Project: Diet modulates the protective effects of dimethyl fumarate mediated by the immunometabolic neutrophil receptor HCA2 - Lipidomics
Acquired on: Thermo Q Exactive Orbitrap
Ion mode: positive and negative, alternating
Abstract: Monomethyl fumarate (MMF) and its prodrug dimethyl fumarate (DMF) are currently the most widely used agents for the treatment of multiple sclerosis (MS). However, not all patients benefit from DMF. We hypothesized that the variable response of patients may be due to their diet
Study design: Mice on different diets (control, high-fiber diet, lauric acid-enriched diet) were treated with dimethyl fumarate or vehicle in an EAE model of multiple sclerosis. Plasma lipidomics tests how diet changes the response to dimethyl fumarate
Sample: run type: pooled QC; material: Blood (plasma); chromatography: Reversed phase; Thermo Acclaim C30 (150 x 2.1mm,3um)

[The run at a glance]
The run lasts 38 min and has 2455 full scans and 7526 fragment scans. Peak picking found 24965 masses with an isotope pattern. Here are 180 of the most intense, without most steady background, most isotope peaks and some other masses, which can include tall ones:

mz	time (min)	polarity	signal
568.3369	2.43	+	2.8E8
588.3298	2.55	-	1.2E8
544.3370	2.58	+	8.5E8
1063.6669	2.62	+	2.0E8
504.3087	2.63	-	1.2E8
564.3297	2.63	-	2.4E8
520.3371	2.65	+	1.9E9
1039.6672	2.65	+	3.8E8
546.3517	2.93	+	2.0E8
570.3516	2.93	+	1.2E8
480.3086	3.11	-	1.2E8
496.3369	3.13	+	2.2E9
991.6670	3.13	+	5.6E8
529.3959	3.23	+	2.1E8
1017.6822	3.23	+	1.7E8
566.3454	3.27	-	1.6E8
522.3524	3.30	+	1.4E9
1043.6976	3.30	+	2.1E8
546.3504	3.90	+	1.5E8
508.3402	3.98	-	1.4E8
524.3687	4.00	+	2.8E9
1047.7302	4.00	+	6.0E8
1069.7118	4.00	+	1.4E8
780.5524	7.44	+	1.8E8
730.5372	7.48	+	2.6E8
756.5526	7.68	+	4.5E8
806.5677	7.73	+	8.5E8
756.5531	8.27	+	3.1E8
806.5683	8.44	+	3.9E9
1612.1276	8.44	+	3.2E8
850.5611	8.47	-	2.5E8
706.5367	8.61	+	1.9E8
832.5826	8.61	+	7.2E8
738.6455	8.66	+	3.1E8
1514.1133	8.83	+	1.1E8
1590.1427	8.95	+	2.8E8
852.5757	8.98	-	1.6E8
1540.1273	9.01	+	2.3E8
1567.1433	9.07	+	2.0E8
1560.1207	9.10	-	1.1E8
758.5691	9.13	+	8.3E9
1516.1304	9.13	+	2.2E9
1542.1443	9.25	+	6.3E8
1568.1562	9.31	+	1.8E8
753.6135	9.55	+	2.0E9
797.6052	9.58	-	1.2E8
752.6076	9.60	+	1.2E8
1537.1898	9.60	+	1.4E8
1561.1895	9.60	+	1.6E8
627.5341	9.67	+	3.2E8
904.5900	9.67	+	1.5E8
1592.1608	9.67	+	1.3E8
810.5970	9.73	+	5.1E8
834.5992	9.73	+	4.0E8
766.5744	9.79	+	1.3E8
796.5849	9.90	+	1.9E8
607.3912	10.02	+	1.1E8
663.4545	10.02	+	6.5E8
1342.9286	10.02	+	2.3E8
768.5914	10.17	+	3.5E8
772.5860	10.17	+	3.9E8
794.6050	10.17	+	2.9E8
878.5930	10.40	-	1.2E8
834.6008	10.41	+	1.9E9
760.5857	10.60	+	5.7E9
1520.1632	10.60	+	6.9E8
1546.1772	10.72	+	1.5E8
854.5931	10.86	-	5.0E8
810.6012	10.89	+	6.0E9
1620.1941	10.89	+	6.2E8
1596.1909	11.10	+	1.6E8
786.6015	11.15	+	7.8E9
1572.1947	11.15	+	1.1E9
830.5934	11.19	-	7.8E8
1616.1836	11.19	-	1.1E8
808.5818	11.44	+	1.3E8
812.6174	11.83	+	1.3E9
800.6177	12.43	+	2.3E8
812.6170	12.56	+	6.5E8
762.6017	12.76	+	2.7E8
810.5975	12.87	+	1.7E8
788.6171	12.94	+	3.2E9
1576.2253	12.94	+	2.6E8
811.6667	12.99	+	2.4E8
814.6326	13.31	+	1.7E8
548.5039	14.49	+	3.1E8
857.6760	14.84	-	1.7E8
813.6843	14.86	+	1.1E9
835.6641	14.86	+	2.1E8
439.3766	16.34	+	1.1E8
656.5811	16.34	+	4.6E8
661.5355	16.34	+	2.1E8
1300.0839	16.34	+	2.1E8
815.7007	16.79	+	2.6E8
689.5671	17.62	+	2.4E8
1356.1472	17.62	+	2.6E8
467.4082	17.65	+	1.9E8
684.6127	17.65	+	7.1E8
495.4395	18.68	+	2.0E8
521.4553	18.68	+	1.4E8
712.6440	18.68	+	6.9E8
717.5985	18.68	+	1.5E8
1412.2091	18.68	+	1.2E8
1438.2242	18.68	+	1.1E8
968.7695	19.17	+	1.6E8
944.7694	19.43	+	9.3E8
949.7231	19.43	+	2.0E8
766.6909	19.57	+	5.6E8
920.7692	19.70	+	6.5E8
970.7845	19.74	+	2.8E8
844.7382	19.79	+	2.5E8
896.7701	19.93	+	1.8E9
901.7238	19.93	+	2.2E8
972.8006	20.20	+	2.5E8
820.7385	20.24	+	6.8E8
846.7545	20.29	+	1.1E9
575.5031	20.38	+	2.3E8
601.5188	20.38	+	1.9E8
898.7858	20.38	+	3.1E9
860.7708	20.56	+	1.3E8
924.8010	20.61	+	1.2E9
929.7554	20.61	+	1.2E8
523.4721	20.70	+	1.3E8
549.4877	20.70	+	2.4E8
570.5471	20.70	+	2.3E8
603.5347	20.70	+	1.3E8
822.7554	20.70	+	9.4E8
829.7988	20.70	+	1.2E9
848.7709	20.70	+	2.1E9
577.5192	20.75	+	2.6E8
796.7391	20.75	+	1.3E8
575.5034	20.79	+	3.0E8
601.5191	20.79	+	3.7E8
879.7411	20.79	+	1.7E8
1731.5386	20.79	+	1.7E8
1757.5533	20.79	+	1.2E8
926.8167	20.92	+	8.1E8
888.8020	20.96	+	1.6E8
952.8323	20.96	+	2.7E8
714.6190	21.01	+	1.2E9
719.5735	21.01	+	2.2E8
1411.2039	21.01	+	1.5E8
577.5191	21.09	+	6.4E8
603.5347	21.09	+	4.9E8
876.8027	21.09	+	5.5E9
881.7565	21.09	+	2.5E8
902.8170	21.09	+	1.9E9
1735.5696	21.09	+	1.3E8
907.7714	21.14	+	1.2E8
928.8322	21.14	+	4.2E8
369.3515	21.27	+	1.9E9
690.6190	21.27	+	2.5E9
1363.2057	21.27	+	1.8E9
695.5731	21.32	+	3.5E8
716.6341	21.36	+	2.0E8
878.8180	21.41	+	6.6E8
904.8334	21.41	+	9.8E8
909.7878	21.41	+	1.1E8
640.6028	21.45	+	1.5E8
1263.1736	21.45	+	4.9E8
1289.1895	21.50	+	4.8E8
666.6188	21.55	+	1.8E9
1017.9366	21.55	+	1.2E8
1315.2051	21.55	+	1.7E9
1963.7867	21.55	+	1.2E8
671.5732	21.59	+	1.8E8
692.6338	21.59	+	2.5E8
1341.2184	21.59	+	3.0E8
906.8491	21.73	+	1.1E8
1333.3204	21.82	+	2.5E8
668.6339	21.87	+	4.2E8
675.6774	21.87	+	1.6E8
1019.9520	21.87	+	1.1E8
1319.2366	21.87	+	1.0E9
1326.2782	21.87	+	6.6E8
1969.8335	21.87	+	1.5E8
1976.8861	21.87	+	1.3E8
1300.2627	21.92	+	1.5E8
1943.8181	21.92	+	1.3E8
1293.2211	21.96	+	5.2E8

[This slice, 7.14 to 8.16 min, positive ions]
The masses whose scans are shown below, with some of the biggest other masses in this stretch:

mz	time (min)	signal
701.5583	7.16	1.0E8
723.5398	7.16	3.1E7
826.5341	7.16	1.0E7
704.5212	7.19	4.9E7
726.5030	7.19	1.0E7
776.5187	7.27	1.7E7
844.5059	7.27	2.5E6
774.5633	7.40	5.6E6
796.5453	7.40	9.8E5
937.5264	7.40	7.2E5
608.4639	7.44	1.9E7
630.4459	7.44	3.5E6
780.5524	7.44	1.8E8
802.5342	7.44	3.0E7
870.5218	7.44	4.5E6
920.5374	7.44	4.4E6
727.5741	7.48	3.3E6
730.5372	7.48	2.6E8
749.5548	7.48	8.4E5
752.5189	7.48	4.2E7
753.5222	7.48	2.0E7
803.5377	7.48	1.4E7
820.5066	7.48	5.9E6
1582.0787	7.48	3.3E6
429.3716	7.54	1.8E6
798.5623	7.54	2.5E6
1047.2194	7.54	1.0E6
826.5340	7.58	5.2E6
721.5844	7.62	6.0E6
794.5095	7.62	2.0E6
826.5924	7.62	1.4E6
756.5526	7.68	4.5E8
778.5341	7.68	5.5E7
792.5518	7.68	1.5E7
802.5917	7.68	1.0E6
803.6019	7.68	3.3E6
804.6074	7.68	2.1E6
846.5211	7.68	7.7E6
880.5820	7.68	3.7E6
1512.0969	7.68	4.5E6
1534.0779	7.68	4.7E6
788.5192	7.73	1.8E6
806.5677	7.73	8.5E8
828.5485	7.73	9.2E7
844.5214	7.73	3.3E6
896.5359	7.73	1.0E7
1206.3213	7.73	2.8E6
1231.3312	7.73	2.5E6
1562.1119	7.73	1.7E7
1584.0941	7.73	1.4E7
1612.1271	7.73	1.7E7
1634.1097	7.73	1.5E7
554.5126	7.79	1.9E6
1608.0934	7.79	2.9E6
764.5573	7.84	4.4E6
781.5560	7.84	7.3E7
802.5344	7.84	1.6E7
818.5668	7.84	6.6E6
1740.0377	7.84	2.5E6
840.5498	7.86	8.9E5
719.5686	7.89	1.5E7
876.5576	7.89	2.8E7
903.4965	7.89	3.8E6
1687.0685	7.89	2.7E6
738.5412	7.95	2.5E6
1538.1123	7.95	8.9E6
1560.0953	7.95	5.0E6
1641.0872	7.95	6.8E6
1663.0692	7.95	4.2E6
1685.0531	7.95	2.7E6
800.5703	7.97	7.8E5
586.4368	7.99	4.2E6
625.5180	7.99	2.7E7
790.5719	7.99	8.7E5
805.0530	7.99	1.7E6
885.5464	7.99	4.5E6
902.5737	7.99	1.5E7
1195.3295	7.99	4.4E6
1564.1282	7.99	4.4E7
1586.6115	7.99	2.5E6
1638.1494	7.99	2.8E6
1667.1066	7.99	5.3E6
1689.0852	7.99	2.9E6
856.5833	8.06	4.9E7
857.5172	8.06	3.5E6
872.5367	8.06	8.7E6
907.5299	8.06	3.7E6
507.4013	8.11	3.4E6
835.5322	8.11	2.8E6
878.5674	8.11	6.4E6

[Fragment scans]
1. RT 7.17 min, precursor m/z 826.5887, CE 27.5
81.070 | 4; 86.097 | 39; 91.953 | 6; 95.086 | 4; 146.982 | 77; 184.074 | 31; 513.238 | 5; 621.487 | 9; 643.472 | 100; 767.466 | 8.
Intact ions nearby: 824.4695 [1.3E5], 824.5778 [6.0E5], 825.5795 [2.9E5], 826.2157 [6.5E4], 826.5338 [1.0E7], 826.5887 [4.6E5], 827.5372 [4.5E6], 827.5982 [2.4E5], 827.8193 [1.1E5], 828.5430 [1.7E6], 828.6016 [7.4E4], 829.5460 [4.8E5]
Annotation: Probably PC 38:4;O, C46H84NO9P, as [M+H]+. Estimated probability 0.73. The spectrum may be mixed.
Fragment ions: 643.472 C36H68O7P+; 621.487 C34H70O7P+; 184.074 C5H15NO4P+; 86.097 C5H12N+; 81.070 C6H9+

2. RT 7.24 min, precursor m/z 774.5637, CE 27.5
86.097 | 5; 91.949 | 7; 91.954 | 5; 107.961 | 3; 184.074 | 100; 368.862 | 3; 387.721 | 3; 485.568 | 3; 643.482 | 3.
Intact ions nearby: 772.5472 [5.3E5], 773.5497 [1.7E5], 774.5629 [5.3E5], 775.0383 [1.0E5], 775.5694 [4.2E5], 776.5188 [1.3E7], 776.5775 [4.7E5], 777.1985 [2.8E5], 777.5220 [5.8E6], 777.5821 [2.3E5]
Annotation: C42H81NO9P+; most likely C42H80NO9P as [M+H]+. No structure assigned. Estimated probability 0.80. Likely class: Glycerophospholipids.
Fragment ions: 184.074 C5H15NO4P+; 86.097 C5H12N+

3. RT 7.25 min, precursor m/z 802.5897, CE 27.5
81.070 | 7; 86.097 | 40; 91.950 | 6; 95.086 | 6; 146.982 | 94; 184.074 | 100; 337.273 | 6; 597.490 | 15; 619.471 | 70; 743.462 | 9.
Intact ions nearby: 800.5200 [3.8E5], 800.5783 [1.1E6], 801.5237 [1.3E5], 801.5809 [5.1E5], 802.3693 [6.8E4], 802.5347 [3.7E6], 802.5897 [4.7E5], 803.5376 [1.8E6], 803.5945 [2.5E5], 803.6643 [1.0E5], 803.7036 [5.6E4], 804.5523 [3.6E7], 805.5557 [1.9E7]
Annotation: Tentatively the lipid PC 36:3;O (C44H82NO9P, [M+H]+). The selected precursor is its M+2 isotope peak. Estimated probability 0.51. The spectrum may be mixed.

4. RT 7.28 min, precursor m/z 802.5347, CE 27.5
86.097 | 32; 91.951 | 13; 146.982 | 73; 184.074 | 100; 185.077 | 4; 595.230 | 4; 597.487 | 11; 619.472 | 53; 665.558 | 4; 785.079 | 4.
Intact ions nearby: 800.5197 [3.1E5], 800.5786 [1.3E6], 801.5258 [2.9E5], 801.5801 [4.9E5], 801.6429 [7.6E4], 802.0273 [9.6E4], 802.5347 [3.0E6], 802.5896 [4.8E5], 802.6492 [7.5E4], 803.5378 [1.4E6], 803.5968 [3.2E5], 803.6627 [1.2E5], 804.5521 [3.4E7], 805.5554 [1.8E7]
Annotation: Tentative composition C44H78NNaO8P+. Estimated probability 0.87.
Fragment ions: 146.982 C2H5NaO4P+; 86.097 C5H12N+

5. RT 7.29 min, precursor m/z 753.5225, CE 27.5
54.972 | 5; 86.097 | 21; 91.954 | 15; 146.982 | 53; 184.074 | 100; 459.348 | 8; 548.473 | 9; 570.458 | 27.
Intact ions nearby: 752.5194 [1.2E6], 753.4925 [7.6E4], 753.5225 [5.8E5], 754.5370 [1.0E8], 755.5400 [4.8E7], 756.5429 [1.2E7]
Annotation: Tentative composition C40H76NNaO8P+. The selected precursor is its M+1 isotope peak. Estimated probability 0.75.

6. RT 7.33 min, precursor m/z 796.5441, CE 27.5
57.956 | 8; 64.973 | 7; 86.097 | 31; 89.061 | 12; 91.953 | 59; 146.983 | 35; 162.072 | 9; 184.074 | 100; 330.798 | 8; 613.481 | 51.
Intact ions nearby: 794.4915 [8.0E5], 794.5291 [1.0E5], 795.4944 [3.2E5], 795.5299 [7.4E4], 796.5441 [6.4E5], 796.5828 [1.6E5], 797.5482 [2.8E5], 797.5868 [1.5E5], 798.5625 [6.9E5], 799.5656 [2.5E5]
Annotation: Elutes with scan 2, and the two masses fit one molecule, C42H80NO9P, as [M+H]+ there and [M+Na]+ here. So this ion is probably C42H80NNaO9P+.
Fragment ions: 146.983 C2H5NaO4P+; 86.097 C5H12N+

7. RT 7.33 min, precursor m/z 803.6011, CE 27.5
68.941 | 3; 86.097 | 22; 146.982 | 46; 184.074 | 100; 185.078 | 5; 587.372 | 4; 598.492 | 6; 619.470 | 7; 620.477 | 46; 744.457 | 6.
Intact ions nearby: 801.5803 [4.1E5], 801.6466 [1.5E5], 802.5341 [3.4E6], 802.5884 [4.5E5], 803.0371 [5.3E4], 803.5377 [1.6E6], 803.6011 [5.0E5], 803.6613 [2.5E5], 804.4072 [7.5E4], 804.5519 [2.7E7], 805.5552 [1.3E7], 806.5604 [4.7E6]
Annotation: Tentatively the lipid SM 42:7;O2 (C47H83N2O6P, [M+H]+). Estimated probability 0.60. The spectrum may be mixed.
Fragment ions: 184.074 C5H15NO4P+; 86.097 C5H12N+

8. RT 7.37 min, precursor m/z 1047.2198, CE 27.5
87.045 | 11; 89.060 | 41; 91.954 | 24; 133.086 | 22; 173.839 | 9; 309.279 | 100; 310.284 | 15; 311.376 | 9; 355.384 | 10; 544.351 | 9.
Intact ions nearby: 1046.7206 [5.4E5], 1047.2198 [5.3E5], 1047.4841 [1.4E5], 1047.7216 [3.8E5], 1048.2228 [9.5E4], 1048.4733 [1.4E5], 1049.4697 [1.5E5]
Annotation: By mass alone: 89.060 C4H9O2+, 87.045 C4H7O2+. Commonly read as 89.060 (polyethylene glycol unit), though other structures fit. The spectrum may be mixed.

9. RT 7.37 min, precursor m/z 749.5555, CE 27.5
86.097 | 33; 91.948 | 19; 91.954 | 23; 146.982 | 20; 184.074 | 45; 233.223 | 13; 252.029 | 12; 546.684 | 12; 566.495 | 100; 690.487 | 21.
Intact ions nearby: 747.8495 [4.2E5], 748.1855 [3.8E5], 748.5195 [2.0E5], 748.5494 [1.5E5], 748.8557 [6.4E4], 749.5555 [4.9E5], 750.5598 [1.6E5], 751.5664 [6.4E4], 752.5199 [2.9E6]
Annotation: [M+Na]+ of SM 36:3;O2, C41H79N2O6P. Estimated probability 0.96.
Fragment ions: 690.487 C38H70NNaO6P+ (loss of C3H9N); 146.982 C2H5NaO4P+; 86.097 C5H12N+

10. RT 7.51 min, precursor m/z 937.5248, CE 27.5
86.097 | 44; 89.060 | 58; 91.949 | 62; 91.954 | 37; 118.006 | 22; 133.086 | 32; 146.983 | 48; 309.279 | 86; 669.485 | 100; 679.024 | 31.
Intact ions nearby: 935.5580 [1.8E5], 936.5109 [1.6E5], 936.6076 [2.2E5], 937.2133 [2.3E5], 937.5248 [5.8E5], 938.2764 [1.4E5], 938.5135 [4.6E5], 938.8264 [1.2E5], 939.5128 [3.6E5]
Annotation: By mass alone: 89.060 C4H9O2+, 86.097 C5H12N+. Commonly read as 89.060 (polyethylene glycol unit), 86.097 (leucine or isoleucine immonium), though other structures fit.

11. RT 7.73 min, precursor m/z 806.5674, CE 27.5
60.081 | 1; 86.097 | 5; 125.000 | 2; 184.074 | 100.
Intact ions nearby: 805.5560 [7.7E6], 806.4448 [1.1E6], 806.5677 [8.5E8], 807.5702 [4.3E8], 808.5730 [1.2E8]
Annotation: [M+H]+ of PC 38:6, C46H80NO8P. Estimated probability 0.97.
Fragment ions: 184.074 C5H15NO4P+; 86.097 C5H12N+

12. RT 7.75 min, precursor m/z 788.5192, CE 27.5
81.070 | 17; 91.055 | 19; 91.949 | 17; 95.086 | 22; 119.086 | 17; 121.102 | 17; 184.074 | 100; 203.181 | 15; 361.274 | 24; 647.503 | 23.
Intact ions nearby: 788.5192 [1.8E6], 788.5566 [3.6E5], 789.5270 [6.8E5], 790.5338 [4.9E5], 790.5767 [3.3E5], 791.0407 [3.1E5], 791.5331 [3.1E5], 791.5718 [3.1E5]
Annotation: Tentative composition C45H75NO8P+. Estimated probability 0.85.
Fragment ions: 361.274 C23H37O3+; 203.181 C15H23+; 184.074 C5H15NO4P+; 121.102 C9H13+; 119.086 C9H11+; 95.086 C7H11+; 91.055 C7H7+; 81.070 C6H9+

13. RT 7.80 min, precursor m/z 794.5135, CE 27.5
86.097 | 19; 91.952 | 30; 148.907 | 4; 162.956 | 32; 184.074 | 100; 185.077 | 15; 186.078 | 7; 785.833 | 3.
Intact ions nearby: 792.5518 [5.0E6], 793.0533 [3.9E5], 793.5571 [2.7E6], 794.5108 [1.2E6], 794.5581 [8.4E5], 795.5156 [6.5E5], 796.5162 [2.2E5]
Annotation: Tentatively the lipid PC 34:3 (C42H78NO8P, [M+K]+). This ion alone may not settle the call. Estimated probability 0.65.
Fragment ions: 162.956 C2H5KO4P+; 86.097 C5H12N+

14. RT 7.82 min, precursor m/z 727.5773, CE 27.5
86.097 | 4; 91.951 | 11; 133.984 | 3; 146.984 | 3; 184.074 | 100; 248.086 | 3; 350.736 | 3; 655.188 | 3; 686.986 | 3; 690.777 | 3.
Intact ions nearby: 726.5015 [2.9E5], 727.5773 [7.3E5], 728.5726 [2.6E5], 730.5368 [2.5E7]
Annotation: This mass peaks at the same time as that of scan 9, and the two masses fit one molecule, C41H79N2O6P, as [M+Na]+ there and [M+H]+ here. So this ion is probably C41H80N2O6P+.
Fragment ions: 184.074 C5H15NO4P+; 86.097 C5H12N+

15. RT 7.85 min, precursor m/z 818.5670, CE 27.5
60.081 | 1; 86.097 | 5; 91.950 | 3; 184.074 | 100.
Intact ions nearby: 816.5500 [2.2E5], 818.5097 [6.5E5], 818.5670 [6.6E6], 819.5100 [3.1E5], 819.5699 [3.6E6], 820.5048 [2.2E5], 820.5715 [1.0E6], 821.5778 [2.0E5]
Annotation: C47H81NO8P+; most likely C47H80NO8P as [M+H]+. No structure assigned. Estimated probability 0.71.
Fragment ions: 184.074 C5H15NO4P+; 86.097 C5H12N+

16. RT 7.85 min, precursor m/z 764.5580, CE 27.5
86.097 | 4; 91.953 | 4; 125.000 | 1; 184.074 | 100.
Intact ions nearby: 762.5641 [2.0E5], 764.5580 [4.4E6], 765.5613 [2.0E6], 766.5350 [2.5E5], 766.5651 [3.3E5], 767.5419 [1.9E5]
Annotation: Probably PC O-36:6, C44H78NO7P, as [M+H]+. Estimated probability 0.72.
Fragment ions: 184.074 C5H15NO4P+; 86.097 C5H12N+

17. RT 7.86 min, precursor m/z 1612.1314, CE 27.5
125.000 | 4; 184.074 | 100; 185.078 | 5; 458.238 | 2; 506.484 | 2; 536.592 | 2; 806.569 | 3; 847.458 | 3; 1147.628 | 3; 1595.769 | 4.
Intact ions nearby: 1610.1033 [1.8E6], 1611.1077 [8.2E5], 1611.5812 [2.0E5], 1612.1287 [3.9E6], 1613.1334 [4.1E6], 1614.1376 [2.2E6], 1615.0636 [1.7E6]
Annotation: Comes out with scan 11, and the two masses fit one molecule, C46H80NO8P, as [M+H]+ there and [2M+H]+ here. Probably PC 38:6, C46H80NO8P, as [2M+H]+. This ion alone may not settle the call. Estimated probability 0.79.
Fragment ions: 184.074 C5H15NO4P+

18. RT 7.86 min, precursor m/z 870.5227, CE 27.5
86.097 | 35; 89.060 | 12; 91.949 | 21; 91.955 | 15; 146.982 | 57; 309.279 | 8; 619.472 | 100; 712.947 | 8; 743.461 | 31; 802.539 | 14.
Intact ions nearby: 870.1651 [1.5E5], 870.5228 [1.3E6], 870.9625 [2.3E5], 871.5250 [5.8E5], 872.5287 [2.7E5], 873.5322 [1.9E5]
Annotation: By mass alone: 89.060 C4H9O2+, 86.097 C5H12N+. Commonly read as 86.097 (leucine or isoleucine immonium), though other structures fit.

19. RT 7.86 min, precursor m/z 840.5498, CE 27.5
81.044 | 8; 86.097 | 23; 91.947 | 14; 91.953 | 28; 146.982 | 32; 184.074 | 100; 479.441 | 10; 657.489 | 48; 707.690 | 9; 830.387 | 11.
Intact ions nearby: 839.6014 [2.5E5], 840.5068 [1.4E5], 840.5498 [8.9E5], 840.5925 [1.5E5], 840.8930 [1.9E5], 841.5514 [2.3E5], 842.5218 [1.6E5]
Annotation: Tentative composition C47H80NNaO8P+. Estimated probability 0.77.
Fragment ions: 146.982 C2H5NaO4P+; 86.097 C5H12N+

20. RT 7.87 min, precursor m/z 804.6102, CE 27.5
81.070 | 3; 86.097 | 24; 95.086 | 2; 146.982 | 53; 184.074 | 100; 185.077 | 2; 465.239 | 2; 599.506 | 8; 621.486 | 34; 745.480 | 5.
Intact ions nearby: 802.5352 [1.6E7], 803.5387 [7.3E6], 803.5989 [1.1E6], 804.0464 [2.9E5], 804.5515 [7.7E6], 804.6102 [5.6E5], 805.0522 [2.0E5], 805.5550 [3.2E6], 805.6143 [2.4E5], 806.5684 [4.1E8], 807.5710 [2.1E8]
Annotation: Tentative composition C44H87NO9P+. This scan alone may not settle the call. Estimated probability 0.79. The spectrum may be mixed.
Fragment ions: 621.486 C34H70O7P+; 184.074 C5H15NO4P+; 86.097 C5H12N+

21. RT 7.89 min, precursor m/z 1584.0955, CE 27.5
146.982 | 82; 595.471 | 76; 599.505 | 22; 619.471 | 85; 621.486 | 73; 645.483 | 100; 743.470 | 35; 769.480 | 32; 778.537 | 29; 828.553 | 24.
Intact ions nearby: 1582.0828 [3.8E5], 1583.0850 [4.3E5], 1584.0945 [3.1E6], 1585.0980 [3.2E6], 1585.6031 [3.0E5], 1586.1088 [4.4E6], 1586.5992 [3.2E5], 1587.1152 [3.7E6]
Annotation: Tentative composition C90H157N2O16P2+. This ion alone may not settle the call. Some main peaks are unassigned, so the spectrum may be mixed.

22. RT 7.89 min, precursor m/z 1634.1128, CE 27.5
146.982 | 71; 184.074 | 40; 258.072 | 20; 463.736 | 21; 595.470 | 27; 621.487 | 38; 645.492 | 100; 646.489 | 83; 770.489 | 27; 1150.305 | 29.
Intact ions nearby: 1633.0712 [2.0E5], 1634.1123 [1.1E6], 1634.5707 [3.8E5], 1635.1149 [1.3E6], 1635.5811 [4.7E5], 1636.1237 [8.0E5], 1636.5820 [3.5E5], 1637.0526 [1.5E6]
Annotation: Appears at about the same time as scan 11, and together they fit one molecule, C46H80NO8P, as [M+H]+ there and [2M+Na]+ here. The ion is then C92H160N2NaO16P2+.

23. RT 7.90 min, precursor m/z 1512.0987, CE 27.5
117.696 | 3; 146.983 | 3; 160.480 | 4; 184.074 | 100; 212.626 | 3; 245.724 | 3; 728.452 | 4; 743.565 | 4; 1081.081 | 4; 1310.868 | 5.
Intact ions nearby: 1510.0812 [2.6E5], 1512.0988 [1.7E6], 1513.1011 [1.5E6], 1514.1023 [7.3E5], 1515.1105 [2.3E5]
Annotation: Comes out with scan 13, and together they fit one molecule, C42H78NO8P, as [M+K]+ there and [2M+H]+ here. Probably PC 34:3, C42H78NO8P, as [2M+H]+. This ion alone may not settle the call. Estimated probability 0.88.
Fragment ions: 184.074 C5H15NO4P+

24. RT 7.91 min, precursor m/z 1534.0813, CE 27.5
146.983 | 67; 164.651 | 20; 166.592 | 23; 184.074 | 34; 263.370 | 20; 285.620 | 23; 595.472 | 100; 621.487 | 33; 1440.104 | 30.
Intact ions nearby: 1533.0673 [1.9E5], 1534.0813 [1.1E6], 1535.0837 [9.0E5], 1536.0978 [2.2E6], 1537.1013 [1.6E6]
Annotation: Appears at about the same time as scan 23, and the two masses fit one molecule, C42H78NO8P, as [2M+H]+ there and [2M+Na]+ here. So this ion is probably C84H156N2NaO16P2+.

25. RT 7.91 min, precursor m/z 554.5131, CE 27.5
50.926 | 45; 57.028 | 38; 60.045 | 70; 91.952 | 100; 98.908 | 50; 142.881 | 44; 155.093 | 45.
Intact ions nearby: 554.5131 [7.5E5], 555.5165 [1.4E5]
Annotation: Tentative composition C34H68NO4+. This scan alone may not settle the call. Some main peaks are unassigned, so the spectrum may be mixed.

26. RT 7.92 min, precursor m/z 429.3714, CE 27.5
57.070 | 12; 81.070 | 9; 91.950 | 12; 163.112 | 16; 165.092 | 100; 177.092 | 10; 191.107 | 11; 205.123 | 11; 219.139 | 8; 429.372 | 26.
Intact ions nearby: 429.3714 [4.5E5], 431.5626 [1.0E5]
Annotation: Tentative composition C29H49O2+. Estimated probability 0.64.
Fragment ions: 429.372 precursor; 219.139 C14H19O2+; 205.123 C13H17O2+; 191.107 C12H15O2+; 177.092 C11H13O2+; 165.092 C10H13O2+; 163.112 C11H15O+; 81.070 C6H9+; 57.070 C4H9+
Chance of each structure: Cc1c(C)c2c(c(C)c1O)CCC(C)(C=CCC(C)CCCC(C)CCCC(C)C)O2 as [M+H]+, p=13%; Cc1c(C)c2c(c(C)c1O)CCC(C)(CCCC(C)CCCC(C)CCCC(C)(C)O)O2 as [M+H-H2O]+, p=7%; Tocopherylquinone, CC1=C(C)C(=O)C(CCC(C)(O)CCCC(C)CCCC(C)CCCC(C)C)=C(C)C1=O as [M+H-H2O]+, p=4%; something else, p=76%

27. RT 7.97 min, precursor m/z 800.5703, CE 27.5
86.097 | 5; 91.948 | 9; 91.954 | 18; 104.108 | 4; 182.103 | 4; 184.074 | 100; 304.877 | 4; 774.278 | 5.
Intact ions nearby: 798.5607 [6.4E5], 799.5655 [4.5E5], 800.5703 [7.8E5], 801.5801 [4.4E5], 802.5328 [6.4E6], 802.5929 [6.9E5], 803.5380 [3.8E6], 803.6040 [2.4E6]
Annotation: Probably PC 36:4;O, C44H80NO9P, as [M+H]+. The selected precursor is its M+2 isotope peak. Estimated probability 0.76.

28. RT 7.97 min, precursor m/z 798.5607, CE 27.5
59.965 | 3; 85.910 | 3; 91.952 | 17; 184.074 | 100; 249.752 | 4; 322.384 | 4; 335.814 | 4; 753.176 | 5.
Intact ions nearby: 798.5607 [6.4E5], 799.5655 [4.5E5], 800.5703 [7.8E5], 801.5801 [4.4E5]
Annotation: Tentative composition C44H81NO9P+. Estimated probability 0.59.
Fragment ions: 184.074 C5H15NO4P+

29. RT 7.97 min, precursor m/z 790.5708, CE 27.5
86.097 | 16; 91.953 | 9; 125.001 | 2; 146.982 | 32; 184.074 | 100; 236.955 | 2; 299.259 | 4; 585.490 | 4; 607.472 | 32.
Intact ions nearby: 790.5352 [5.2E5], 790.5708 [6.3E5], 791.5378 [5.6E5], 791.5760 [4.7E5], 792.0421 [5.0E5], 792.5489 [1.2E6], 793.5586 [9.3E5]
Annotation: Tentatively the lipid PC O-38:7 (C46H80NO7P, [M+H]+). Estimated probability 0.58.
Fragment ions: 585.490 C38H65O4+; 299.259 C18H35O3+; 184.074 C5H15NO4P+; 86.097 C5H12N+

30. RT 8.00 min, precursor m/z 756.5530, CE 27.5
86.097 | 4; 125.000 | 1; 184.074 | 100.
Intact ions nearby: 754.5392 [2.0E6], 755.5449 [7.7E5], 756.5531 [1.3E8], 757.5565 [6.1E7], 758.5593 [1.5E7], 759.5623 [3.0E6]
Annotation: Appears at about the same time as scan 23, and the two masses fit one molecule, C42H78NO8P, as [2M+H]+ there and [M+H]+ here. That would make the ion C42H79NO8P+.
Fragment ions: 184.074 C5H15NO4P+

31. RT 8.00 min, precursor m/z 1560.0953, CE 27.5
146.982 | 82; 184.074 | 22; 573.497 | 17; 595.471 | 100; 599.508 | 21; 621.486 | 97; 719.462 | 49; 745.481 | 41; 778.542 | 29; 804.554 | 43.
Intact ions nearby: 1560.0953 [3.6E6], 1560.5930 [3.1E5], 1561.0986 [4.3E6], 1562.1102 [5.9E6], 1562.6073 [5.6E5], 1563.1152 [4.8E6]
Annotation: Tentative composition C88H157N2O16P2+. This ion alone may not settle the call. Some main peaks are unassigned, so the spectrum may be mixed.

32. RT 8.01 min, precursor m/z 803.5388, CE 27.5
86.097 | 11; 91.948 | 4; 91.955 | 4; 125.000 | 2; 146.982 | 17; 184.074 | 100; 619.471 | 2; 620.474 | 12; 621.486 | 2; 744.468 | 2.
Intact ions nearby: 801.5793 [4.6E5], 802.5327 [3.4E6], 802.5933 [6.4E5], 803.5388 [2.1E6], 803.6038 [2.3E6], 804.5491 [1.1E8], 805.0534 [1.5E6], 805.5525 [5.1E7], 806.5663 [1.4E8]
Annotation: Ion formula C44H78NNaO8P+; adduct and structure open. Estimated probability 0.91. Likely class: Glycerophospholipids. The selected precursor is its M+1 isotope peak. The spectrum may be mixed.

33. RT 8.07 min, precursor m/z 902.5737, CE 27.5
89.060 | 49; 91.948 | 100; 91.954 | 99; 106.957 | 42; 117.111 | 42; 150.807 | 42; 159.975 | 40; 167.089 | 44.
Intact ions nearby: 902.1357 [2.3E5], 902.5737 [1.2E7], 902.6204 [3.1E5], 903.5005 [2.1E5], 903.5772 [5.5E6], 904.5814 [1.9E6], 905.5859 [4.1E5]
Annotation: Tentative composition C47H85NO13P+. This ion alone may not settle the call. Some main peaks are unassigned, so the spectrum may be mixed.

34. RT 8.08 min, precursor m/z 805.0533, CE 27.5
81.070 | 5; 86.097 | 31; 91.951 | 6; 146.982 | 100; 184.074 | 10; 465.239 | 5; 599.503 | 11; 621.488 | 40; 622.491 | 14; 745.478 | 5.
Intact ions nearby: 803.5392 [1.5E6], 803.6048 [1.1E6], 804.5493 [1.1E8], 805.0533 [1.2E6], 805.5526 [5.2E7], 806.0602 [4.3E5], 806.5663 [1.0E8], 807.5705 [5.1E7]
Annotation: By mass alone: 86.097 C5H12N+, 81.070 C6H9+. The spectrum may be mixed.

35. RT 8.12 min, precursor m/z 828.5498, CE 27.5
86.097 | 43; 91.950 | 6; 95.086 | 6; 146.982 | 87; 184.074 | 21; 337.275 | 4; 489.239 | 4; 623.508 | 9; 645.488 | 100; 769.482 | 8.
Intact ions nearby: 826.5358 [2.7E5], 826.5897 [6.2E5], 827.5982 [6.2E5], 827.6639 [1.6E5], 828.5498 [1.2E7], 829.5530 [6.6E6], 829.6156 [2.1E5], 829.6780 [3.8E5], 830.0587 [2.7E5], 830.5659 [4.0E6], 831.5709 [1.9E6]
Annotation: This mass peaks at the same time as that of scan 11, and the two masses fit one molecule, C46H80NO8P, as [M+H]+ there and [M+Na]+ here. The ion is then C46H80NNaO8P+.
Fragment ions: 769.482 C43H71NaO8P+ (loss of C3H9N); 623.508 C41H67O4+; 146.982 C2H5NaO4P+; 95.086 C7H11+; 86.097 C5H12N+

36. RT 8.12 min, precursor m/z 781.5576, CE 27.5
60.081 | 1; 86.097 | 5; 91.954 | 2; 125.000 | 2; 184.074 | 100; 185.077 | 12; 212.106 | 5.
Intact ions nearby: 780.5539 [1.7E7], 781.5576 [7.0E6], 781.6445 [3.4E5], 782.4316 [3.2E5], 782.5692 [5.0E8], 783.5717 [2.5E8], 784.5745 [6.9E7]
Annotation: [M+H]+ of PC 36:5, C44H78NO8P. The selected precursor is its M+1 isotope peak. Estimated probability 0.93.

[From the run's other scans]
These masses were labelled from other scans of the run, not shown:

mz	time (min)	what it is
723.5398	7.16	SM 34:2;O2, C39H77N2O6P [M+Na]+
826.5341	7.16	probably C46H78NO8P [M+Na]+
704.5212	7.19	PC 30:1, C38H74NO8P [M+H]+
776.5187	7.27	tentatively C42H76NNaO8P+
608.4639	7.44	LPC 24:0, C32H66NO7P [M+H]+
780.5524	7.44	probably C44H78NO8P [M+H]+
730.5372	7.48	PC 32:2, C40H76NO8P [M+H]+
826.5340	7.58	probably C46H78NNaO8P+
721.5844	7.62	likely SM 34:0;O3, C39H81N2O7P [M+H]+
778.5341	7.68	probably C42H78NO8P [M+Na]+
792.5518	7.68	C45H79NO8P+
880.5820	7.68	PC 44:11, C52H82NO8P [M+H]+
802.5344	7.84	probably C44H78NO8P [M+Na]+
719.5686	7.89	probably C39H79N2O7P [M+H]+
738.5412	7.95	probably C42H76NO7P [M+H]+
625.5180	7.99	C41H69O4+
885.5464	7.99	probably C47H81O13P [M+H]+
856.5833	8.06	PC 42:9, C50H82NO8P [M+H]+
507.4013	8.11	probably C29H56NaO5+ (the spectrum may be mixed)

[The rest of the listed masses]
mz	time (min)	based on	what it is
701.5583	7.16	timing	probably [M+H]+ of the molecule that gives 723.5398 (SM 34:2;O2)
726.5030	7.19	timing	probably [M+Na]+ of the molecule that gives 704.5212 (PC 30:1)
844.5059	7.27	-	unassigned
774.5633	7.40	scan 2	probably C42H80NO9P [M+H]+
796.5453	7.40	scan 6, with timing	probably [M+Na]+ of the molecule that gives 774.5633 (C42H80NO9P)
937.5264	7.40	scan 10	unassigned
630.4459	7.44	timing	probably [M+Na]+ of the molecule that gives 608.4639 (LPC 24:0)
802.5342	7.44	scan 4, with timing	probably [M+Na]+ of the molecule that gives 780.5524 (C44H78NO8P)
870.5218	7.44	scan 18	unassigned
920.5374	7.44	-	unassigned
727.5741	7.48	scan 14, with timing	probably [M+H]+ of the molecule that gives 749.5548 (SM 36:3;O2)
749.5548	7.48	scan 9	SM 36:3;O2, C41H79N2O6P [M+Na]+
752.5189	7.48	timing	probably [M+Na]+ of the molecule that gives 730.5372 (PC 32:2)
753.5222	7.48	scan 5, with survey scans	probably an isotope peak of 752.5189
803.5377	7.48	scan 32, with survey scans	probably an isotope peak of 802.5342
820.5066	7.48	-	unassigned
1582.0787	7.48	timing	probably [2M+Na]+ of the molecule that gives 780.5524 (C44H78NO8P)
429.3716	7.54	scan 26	tentatively C29H49O2+
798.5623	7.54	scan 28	tentatively C44H81NO9P+
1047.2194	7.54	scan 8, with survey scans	probably an isotope peak of 1046.7191
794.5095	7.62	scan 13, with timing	probably [M+K]+ of the molecule that gives 1512.0969 (likely PC 34:3)
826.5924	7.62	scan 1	likely PC 38:4;O, C46H84NO9P [M+H]+ (the spectrum may be mixed)
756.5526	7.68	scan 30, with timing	probably [M+H]+ of the molecule that gives 1512.0969 (likely PC 34:3)
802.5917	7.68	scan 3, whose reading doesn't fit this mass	unassigned
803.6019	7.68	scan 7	tentatively SM 42:7;O2, C47H83N2O6P [M+H]+ (the spectrum may be mixed)
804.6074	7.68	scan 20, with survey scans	probably an isotope peak of 803.6019, and not the ion that its scan alone suggests
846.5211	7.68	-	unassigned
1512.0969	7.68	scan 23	likely PC 34:3, C42H78NO8P [2M+H]+
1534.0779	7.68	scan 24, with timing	probably [2M+Na]+ of the molecule that gives 1512.0969 (likely PC 34:3)
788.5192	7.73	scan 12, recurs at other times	tentatively C45H75NO8P+ (perhaps background, or a peak's tail)
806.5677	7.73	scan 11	PC 38:6, C46H80NO8P [M+H]+
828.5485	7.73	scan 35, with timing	probably [M+Na]+ of the molecule that gives 806.5677 (PC 38:6)
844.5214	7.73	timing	probably [M+K]+ of the molecule that gives 806.5677 (PC 38:6)
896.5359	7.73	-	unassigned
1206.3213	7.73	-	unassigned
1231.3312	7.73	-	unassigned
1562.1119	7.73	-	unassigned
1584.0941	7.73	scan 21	tentatively C90H157N2O16P2+ (the spectrum may be mixed)
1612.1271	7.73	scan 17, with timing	probably [2M+H]+ of the molecule that gives 806.5677 (PC 38:6)
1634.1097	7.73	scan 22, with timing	probably [2M+Na]+ of the molecule that gives 806.5677 (PC 38:6)
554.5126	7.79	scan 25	tentatively C34H68NO4+ (the spectrum may be mixed)
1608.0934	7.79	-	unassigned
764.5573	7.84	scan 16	likely PC O-36:6, C44H78NO7P [M+H]+
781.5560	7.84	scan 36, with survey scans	probably an isotope peak of 780.5527
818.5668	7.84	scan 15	probably C47H80NO8P [M+H]+
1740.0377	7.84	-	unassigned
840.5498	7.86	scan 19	tentatively C47H80NNaO8P+
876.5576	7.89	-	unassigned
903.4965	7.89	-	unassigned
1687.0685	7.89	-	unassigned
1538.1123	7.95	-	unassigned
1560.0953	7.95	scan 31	tentatively C88H157N2O16P2+ (the spectrum may be mixed)
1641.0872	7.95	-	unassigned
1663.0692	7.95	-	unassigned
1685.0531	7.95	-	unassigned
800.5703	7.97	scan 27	perhaps an isotope peak of C44H81NO9P+
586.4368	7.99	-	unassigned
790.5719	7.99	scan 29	tentatively PC O-38:7, C46H80NO7P [M+H]+
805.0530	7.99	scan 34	unassigned
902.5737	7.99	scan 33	tentatively C47H85NO13P+ (the spectrum may be mixed)
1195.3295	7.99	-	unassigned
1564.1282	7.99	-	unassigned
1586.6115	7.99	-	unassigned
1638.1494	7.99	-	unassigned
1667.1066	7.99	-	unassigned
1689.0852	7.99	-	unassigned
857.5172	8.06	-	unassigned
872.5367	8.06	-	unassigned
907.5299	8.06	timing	probably [M+Na]+ of the molecule that gives 885.5464 (C47H81O13P)
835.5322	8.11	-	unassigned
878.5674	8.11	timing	probably [M+Na]+ of the molecule that gives 856.5833 (PC 42:9)

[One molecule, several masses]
- At 7.16 min, 2 masses probably come from one molecule, SM 34:2;O2 (C39H77N2O6P): 723.5398 [M+Na]+ and 701.5583 [M+H]+.
- At 7.19 min, 2 masses probably come from one molecule, PC 30:1 (C38H74NO8P): 704.5212 [M+H]+ and 726.5030 [M+Na]+.
- At 7.40 min, 2 masses probably come from one molecule, C42H80NO9P: 774.5633 [M+H]+ and 796.5453 [M+Na]+.
- At 7.44 min, 2 masses probably come from one molecule, LPC 24:0 (C32H66NO7P): 608.4639 [M+H]+ and 630.4459 [M+Na]+.
- At 7.44 min, 3 masses probably come from one molecule, C44H78NO8P: 780.5524 [M+H]+, 802.5342 [M+Na]+ and 1582.0787 [2M+Na]+.
- At 7.48 min, 2 masses probably come from one molecule, SM 36:3;O2 (C41H79N2O6P): 749.5548 [M+Na]+ and 727.5741 [M+H]+.
- At 7.48 min, 2 masses probably come from one molecule, PC 32:2 (C40H76NO8P): 730.5372 [M+H]+ and 752.5189 [M+Na]+.
- At 7.68 min, 4 masses probably come from one molecule, likely PC 34:3 (C42H78NO8P): 1512.0969 [2M+H]+, 756.5526 [M+H]+, 794.5095 [M+K]+ and 1534.0779 [2M+Na]+.
- At 7.73 min, 5 masses probably come from one molecule, PC 38:6 (C46H80NO8P): 806.5677 [M+H]+, 828.5485 [M+Na]+, 844.5214 [M+K]+, 1612.1271 [2M+H]+ and 1634.1097 [2M+Na]+.
- At 7.99 min, 2 masses probably come from one molecule, C47H81O13P: 885.5464 [M+H]+ and 907.5299 [M+Na]+.
- At 8.06 min, 2 masses probably come from one molecule, PC 42:9 (C50H82NO8P): 856.5833 [M+H]+ and 878.5674 [M+Na]+.